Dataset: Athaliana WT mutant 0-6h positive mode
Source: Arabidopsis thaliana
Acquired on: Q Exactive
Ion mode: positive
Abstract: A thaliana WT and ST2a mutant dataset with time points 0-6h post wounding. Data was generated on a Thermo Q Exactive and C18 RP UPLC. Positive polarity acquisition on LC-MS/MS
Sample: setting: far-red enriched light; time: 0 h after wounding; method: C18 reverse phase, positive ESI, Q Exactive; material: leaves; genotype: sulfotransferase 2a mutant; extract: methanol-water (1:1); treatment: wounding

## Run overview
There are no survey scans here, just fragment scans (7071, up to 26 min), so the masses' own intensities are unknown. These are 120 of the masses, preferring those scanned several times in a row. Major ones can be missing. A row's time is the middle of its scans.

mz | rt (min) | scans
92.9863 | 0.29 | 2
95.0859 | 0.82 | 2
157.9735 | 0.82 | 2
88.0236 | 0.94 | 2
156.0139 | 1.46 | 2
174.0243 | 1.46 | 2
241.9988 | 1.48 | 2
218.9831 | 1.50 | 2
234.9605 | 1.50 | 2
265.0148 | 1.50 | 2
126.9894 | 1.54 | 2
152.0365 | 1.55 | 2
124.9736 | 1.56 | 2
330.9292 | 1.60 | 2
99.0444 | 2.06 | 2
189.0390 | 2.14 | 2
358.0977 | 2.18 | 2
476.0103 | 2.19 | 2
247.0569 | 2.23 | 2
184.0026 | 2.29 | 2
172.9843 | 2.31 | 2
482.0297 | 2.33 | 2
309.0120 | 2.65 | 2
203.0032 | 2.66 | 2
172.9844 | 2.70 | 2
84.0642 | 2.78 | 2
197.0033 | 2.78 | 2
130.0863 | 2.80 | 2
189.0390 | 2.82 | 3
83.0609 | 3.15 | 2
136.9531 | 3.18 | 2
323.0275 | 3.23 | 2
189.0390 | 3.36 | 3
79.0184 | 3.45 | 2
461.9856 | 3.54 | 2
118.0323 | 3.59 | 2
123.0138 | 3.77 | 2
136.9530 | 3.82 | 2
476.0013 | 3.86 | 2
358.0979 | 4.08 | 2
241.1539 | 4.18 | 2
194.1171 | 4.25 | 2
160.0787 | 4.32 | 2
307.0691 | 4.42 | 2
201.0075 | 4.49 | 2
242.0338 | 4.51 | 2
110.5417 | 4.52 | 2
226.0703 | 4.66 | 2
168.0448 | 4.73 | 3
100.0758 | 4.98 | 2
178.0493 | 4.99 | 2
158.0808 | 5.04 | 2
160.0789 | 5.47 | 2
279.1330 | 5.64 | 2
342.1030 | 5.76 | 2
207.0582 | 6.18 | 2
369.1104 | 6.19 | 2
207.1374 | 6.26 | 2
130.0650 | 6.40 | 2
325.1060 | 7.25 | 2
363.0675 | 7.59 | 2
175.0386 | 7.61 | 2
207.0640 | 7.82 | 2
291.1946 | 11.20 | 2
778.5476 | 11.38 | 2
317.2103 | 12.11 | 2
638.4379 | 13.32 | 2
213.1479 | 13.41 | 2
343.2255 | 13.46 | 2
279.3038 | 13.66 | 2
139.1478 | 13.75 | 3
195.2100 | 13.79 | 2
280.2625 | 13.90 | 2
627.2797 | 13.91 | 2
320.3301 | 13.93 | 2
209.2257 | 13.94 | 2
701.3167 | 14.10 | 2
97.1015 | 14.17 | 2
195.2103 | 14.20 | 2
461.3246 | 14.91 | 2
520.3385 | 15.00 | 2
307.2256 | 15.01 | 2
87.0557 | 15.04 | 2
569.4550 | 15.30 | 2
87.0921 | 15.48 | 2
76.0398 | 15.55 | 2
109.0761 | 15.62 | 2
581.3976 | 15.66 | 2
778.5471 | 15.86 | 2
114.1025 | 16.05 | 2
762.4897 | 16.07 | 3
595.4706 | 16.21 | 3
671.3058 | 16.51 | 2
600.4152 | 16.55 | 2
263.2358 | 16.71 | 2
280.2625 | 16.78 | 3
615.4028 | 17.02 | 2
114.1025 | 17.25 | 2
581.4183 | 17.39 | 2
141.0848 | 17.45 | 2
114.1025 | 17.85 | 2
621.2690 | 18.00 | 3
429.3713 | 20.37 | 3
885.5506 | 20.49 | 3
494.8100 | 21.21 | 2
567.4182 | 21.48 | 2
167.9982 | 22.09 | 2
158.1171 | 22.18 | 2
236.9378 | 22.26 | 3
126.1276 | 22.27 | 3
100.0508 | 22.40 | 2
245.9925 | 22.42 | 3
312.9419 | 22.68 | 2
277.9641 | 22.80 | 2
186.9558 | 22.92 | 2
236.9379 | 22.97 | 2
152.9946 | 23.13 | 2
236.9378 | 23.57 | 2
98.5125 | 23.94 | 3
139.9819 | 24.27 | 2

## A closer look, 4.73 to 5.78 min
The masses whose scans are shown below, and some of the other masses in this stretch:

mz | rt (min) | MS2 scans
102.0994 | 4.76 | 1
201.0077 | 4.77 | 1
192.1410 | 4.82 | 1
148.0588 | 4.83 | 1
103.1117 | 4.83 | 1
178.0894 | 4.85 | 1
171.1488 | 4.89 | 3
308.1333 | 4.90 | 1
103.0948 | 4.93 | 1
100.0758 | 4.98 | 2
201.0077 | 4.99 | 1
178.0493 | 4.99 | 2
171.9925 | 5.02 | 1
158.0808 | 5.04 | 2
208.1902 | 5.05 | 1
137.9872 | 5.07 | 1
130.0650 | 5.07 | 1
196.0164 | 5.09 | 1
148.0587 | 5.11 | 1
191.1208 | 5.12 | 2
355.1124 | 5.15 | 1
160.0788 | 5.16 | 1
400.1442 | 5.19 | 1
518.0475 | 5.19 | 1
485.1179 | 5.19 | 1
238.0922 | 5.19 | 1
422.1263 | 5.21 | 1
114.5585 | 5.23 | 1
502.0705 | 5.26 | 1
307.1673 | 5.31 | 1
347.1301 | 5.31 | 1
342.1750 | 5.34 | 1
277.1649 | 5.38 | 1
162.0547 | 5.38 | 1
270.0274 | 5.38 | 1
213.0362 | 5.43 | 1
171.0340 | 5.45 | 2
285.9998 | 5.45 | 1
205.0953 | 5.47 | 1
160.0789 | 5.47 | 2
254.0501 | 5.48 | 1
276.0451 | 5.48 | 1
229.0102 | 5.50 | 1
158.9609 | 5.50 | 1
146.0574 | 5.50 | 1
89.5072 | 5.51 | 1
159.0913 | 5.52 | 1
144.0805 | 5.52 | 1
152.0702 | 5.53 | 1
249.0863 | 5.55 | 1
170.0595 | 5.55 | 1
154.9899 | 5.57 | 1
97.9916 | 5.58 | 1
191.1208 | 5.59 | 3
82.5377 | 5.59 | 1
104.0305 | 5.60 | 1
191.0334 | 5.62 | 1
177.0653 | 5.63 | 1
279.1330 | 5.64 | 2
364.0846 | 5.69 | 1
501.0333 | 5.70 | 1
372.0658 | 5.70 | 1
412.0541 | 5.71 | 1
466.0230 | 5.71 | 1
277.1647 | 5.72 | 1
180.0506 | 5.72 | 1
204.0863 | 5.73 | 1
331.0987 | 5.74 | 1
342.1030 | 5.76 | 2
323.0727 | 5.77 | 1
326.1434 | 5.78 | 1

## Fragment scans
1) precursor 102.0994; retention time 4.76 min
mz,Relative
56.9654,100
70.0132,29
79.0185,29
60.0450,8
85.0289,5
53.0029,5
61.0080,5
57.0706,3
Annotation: Unknown.

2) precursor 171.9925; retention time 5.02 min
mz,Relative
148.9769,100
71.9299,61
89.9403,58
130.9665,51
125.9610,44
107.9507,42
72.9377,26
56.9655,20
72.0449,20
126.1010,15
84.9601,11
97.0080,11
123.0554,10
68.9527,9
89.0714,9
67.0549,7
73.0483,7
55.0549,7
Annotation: Reads as inorganic or metal-containing ion.

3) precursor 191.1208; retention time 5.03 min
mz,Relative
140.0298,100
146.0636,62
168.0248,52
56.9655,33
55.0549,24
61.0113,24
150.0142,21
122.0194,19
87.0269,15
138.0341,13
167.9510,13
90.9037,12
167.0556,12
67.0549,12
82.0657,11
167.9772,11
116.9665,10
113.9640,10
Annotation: Losses from the precursor: C2H7N to 146.0636. Small ions: 55.0549 C4H7+.

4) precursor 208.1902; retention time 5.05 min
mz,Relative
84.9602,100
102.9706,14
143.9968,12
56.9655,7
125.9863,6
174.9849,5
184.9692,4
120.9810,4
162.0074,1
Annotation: Reads as inorganic or metal-containing ion. A better scan would help confirm this.

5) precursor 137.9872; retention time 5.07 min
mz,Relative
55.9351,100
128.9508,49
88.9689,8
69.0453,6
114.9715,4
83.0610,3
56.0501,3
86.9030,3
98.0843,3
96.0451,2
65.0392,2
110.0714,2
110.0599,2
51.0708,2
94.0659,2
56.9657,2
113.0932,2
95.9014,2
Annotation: Reads as inorganic or metal-containing ion.

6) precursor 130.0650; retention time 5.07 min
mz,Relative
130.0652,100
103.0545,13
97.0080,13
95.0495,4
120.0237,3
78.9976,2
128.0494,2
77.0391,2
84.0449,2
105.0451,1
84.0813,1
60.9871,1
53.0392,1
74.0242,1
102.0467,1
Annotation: Composition C9H8N+; not identified further.

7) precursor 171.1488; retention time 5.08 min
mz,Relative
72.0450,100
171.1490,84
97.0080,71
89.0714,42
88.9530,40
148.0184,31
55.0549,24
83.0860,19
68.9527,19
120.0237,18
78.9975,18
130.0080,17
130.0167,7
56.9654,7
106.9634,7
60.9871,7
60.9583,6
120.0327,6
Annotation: [M+H]+ of C9H18N2O; best candidate, uncertain: 3-Cyclohexyl-1,1-dimethylurea, CN(C)C(=O)NC1CCCCC1.

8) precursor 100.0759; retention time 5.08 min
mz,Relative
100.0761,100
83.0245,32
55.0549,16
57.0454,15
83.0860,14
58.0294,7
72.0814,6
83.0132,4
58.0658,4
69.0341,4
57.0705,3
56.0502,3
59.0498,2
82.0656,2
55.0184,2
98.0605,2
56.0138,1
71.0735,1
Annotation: Ion formula probably C5H10NO+.

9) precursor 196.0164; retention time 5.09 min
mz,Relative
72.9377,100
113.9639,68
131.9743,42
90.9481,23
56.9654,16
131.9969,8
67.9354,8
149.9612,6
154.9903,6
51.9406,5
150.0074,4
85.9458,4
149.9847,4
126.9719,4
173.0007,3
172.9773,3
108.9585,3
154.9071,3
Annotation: Reads as inorganic or metal-containing ion.

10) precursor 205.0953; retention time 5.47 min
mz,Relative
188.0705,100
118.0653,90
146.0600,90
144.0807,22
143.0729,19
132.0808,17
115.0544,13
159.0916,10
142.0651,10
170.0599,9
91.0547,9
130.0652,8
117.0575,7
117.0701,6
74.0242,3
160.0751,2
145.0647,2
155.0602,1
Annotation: Likely Tryptophan, NC(Cc1c[nH]c2ccccc12)C(=O)O (C11H12N2O2, [M+H]+). Likely class: Indoles and derivatives.
Possible structures for C11H12N2O2 [M+H]+ (probability): Tryptophan, NC(Cc1c[nH]c2ccccc12)C(=O)O: 0.85 | not listed: 0.15
Assigned peaks: 91.0547 = C7H7+ (loss of C4H6N2O2) | 115.0544 = C9H7+ (loss of C2H6N2O2) | 117.0701 = C9H9+ (loss of C2H4N2O2) | 118.0653 = C8H8N+ (loss of C3H5NO2) | 130.0652 = C9H8N+ indolylmethyl (quinolinium) | 132.0808 = C9H10N+ (loss of C2H3NO2) | 142.0651 = C10H8N+ (loss of CH5NO2) | 143.0729 = C10H9N+• | 144.0807 = C10H10N+ (loss of CH3NO2) | 146.0600 = C9H8NO+ (loss of C2H5NO) | 159.0916 = C10H11N2+ tryptophan immonium | 170.0599 = C11H8NO+ (loss of H2O + NH3) | 188.0705 = C11H10NO2+ (loss of NH3)

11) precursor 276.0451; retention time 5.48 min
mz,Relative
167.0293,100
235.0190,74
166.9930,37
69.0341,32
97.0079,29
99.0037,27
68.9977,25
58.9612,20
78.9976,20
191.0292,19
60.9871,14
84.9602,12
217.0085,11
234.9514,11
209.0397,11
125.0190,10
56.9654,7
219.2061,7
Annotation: Small ions: 69.0341 C4H5O+.

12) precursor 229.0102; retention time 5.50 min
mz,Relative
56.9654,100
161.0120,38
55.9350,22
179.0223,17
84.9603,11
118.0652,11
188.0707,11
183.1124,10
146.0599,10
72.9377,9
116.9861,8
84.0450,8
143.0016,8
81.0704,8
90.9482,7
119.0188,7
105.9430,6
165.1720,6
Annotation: Not annotated.

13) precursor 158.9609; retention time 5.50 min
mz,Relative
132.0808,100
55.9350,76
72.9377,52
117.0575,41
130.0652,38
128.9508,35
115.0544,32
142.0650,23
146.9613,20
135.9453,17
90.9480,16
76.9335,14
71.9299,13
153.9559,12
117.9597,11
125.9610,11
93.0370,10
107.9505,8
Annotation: Reads as inorganic or metal-containing ion.

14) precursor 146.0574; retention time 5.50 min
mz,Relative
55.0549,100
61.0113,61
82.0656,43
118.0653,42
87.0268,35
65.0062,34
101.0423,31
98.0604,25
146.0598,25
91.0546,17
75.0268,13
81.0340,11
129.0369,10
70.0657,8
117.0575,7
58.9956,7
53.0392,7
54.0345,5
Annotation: Ion formula probably C7H9NNaO+. The call may need more than this one scan.

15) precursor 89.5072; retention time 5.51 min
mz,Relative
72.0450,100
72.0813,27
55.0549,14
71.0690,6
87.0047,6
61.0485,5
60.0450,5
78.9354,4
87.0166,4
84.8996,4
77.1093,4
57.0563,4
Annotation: Unknown.

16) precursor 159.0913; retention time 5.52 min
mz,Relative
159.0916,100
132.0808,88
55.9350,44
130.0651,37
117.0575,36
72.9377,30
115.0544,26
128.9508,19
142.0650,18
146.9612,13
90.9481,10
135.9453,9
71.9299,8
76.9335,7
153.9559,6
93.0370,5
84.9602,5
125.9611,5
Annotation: Ion formula probably C10H11N2+.
Possible structures for C10H12N2O [M+H-H2O]+ (probability): 2-amino-1-(1H-indol-3-yl)ethanol, NCC(O)c1c[nH]c2ccccc12: 0.13 | not listed: 0.87
Assigned peaks: 115.0544 = C9H7+ (loss of CH4N2) | 117.0575 = C8H7N+• | 130.0651 = C9H8N+ (loss of CH3N) | 132.0808 = C9H10N+ (loss of HCN) | 142.0650 = C10H8N+ (loss of NH3) | 159.0916 = precursor

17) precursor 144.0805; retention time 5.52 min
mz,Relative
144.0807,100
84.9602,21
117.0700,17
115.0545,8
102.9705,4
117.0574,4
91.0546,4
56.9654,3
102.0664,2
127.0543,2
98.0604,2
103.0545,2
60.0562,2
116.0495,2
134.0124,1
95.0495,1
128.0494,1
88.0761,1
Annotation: Composition C10H10N+; not identified further. May be an in-source fragment.
Assigned peaks: 91.0546 = C7H7+ (loss of C3H3N) | 103.0545 = C8H7+ (loss of C2H3N) | 115.0545 = C9H7+ (loss of CH3N) | 116.0495 = C8H6N+ (loss of C2H4) | 117.0574 = C8H7N+• | 117.0700 = C9H9+ (loss of HCN) | 127.0543 = C10H7+ (loss of NH3) | 128.0494 = C9H6N+ (loss of CH4) | 144.0807 = precursor

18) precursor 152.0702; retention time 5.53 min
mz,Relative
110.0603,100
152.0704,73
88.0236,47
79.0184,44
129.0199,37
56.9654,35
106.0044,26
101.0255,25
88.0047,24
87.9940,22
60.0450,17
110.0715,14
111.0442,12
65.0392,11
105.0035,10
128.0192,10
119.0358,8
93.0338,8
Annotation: C8H10NO2+; most likely C8H9NO2 as [M+H]+. No structure assigned.
Possible structures for C8H9NO2 [M+H]+ (probability): Acetaminophen, CC(=O)Nc1ccc(O)cc1: 0.24 | not listed: 0.76
Assigned peaks: 60.0450 = C2H6NO+ (loss of C6H4O) | 65.0392 = C5H5+ (loss of C3H5NO2) | 79.0184 = C5H3O+ (loss of C3H7NO) | 93.0338 = C6H5O+ (loss of C2H5NO) | 110.0603 = C6H8NO+ (loss of C2H2O) | 111.0442 = C6H7O2+ (loss of C2H3N) | 152.0704 = precursor

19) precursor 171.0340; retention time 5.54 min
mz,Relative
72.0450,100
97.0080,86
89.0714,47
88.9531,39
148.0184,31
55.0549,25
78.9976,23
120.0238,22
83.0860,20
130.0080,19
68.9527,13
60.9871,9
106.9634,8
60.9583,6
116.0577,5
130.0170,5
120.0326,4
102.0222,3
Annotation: Small ions: 55.0549 C4H7+.

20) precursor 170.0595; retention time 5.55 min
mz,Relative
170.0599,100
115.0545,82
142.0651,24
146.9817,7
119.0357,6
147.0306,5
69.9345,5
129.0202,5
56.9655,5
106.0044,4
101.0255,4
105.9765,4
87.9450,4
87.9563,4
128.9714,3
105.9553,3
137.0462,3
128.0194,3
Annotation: Composition C11H8NO+; not identified further.
Assigned peaks: 115.0545 = C9H7+ (loss of C2HNO) | 142.0651 = C10H8N+ (loss of CO) | 170.0599 = precursor

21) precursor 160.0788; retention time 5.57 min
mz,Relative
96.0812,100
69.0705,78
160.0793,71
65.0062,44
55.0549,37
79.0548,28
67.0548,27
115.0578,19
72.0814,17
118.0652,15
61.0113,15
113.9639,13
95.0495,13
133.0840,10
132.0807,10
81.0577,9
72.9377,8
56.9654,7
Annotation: [M+H]+ of C7H13NOS; best candidate, uncertain: 6-methylsulfinylhexanenitrile, C[S+]([O-])CCCCCC#N.
Possible structures for C7H13NOS [M+H]+ (probability): 6-methylsulfinylhexanenitrile, C[S+]([O-])CCCCCC#N: 0.65 | not listed: 0.35
Assigned peaks: 55.0549 = C4H7+ (loss of C3H7NOS) | 61.0113 = C2H5S+ (loss of C5H9NO) | 65.0062 = CH5OS+ (loss of C6H9N) | 67.0548 = C5H7+ (loss of C2H7NOS) | 69.0705 = C5H9+ (loss of C2H5NOS) | 72.0814 = C4H10N+ (loss of C3H4OS) | 79.0548 = C6H7+ | 95.0495 = C6H7O+ | 96.0812 = C6H10N+ (loss of CH4OS) | 115.0578 = C6H11S+ (loss of CH3NO) | 160.0793 = precursor

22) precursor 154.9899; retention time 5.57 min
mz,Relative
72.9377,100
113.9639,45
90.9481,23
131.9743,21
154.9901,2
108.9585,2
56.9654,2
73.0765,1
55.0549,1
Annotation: Reads as inorganic or metal-containing ion.

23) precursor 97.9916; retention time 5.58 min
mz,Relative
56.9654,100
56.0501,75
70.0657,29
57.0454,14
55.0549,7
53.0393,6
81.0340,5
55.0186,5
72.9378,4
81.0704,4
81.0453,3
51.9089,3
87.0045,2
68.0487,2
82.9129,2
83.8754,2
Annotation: Unassigned.

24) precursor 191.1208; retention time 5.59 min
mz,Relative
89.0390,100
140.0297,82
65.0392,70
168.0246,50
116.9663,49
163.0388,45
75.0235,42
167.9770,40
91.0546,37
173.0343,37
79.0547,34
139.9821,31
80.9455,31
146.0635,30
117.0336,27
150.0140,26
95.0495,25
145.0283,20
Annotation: Losses from the precursor: C2H7N to 146.0635.

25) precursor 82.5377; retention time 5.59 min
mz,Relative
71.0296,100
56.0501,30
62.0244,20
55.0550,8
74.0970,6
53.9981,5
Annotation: No confident match or formula.

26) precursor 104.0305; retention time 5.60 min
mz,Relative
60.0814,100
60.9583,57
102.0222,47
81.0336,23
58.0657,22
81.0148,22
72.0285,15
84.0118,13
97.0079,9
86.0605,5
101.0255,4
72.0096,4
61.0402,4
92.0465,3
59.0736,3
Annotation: Unknown.

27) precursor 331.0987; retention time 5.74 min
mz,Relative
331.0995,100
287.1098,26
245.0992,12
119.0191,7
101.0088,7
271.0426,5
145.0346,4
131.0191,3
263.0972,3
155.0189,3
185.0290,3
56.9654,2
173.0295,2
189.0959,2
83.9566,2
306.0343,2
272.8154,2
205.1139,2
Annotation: C12H20NaO9+; most likely C12H20O9 as [M+Na]+. No structure assigned.
Possible structures for C12H20O9 [M+Na]+ (probability): CC(C)OC1OC(COC(=O)CC(=O)O)C(O)C(O)C1O (in silico): 0.11 | CCCOC1OC(COC(=O)CC(=O)O)C(O)C(O)C1O (in silico): 0.06 | not listed: 0.83
Assigned peaks: 185.0290 = C4H9O8+ (loss of C8H11NaO) | 245.0992 = C9H18NaO6+ (loss of C3H2O3) | 271.0426 = C9H12NaO8+ (loss of C3H8O) | 287.1098 = C11H20NaO7+ (loss of CO2) | 331.0995 = precursor

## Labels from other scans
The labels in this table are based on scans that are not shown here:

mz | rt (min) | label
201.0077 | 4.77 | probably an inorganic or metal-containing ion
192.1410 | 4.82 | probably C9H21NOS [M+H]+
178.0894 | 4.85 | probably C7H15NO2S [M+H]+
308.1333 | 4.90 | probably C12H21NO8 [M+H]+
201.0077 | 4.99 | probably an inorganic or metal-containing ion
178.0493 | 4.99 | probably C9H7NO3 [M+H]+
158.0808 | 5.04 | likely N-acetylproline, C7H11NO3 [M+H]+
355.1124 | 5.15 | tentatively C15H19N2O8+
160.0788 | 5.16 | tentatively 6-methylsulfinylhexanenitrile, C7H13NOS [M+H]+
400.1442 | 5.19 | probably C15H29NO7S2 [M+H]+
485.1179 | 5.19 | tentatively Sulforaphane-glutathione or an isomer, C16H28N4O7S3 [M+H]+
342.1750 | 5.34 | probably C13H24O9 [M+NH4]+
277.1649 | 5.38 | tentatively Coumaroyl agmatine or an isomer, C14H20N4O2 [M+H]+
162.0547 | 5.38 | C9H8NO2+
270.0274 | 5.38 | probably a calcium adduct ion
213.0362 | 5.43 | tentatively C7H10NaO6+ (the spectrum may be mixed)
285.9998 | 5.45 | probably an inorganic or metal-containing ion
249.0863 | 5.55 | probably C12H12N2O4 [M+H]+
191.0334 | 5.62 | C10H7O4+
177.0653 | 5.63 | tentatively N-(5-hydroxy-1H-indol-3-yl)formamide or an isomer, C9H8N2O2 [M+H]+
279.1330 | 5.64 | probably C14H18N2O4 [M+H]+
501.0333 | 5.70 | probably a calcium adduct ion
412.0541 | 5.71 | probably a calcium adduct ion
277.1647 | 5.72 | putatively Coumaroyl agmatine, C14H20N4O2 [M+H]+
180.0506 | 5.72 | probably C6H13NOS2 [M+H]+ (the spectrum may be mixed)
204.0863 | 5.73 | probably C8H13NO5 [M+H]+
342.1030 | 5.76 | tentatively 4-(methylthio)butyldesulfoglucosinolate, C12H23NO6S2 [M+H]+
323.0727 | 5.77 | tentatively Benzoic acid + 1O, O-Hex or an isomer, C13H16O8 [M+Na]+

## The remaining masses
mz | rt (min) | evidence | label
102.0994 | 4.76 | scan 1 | not assigned
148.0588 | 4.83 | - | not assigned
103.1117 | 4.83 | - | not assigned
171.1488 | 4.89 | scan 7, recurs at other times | tentatively 3-Cyclohexyl-1,1-dimethylurea, C9H18N2O [M+H]+ (perhaps background, or a peak's tail)
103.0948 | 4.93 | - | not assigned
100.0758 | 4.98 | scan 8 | tentatively C5H10NO+
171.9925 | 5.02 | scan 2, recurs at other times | probably an inorganic or metal-containing ion (perhaps background, or a peak's tail)
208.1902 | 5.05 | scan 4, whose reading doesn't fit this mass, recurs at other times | not assigned (perhaps background, or a peak's tail)
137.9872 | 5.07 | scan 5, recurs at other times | probably an inorganic or metal-containing ion (perhaps background, or a peak's tail)
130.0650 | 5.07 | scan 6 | probably C9H8N+
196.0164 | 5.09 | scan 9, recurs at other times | probably an inorganic or metal-containing ion (perhaps background, or a peak's tail)
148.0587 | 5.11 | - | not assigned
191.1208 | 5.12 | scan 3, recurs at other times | not assigned (perhaps background, or a peak's tail)
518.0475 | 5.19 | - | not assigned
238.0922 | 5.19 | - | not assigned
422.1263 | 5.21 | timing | probably [M+Na]+ of the molecule that gives 400.1442 (C15H29NO7S2)
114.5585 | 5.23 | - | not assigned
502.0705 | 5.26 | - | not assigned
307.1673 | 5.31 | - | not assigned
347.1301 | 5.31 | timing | probably [M+Na]+ of the molecule that gives 342.1750 (C13H24O9)
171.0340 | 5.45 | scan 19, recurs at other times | not assigned (perhaps background, or a peak's tail)
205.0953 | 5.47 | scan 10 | likely Tryptophan, C11H12N2O2 [M+H]+
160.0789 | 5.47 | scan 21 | tentatively 6-methylsulfinylhexanenitrile, C7H13NOS [M+H]+
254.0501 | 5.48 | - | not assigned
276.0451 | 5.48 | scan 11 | not assigned
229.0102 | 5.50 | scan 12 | not assigned
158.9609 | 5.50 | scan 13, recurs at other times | probably an inorganic or metal-containing ion (perhaps background, or a peak's tail)
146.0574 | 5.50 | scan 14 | tentatively C7H9NNaO+
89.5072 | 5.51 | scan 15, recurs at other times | not assigned (perhaps background, or a peak's tail)
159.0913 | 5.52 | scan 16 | tentatively C10H11N2+
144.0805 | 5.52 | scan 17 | C10H10N+
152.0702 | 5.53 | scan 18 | probably C8H9NO2 [M+H]+
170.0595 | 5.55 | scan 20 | C11H8NO+
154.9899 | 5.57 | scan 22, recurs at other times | probably an inorganic or metal-containing ion (perhaps background, or a peak's tail)
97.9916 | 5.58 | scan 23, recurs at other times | not assigned (perhaps background, or a peak's tail)
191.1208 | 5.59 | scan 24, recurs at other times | not assigned (perhaps background, or a peak's tail)
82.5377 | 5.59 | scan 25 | not assigned
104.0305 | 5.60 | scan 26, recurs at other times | not assigned (perhaps background, or a peak's tail)
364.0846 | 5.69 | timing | probably [M+Na]+ of the molecule that gives 342.1030 (tentatively 4-(methylthio)butyldesulfoglucosinolate)
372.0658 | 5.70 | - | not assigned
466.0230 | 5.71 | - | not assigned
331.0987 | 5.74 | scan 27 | probably C12H20O9 [M+Na]+
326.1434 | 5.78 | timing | probably [M+NH4]+ of the molecule that gives 331.0987 (C12H20O9)

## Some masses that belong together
- At 5.19 min, 2 masses probably come from one molecule, C15H29NO7S2: 400.1442 [M+H]+ and 422.1263 [M+Na]+.
- At 5.34 min, 2 masses probably come from one molecule, C13H24O9: 342.1750 [M+NH4]+ and 347.1301 [M+Na]+.
- At 5.74 min, 2 masses probably come from one molecule, C12H20O9: 331.0987 [M+Na]+ and 326.1434 [M+NH4]+.
- At 5.76 min, 2 masses probably come from one molecule, tentatively 4-(methylthio)butyldesulfoglucosinolate (C12H23NO6S2): 342.1030 [M+H]+ and 364.0846 [M+Na]+.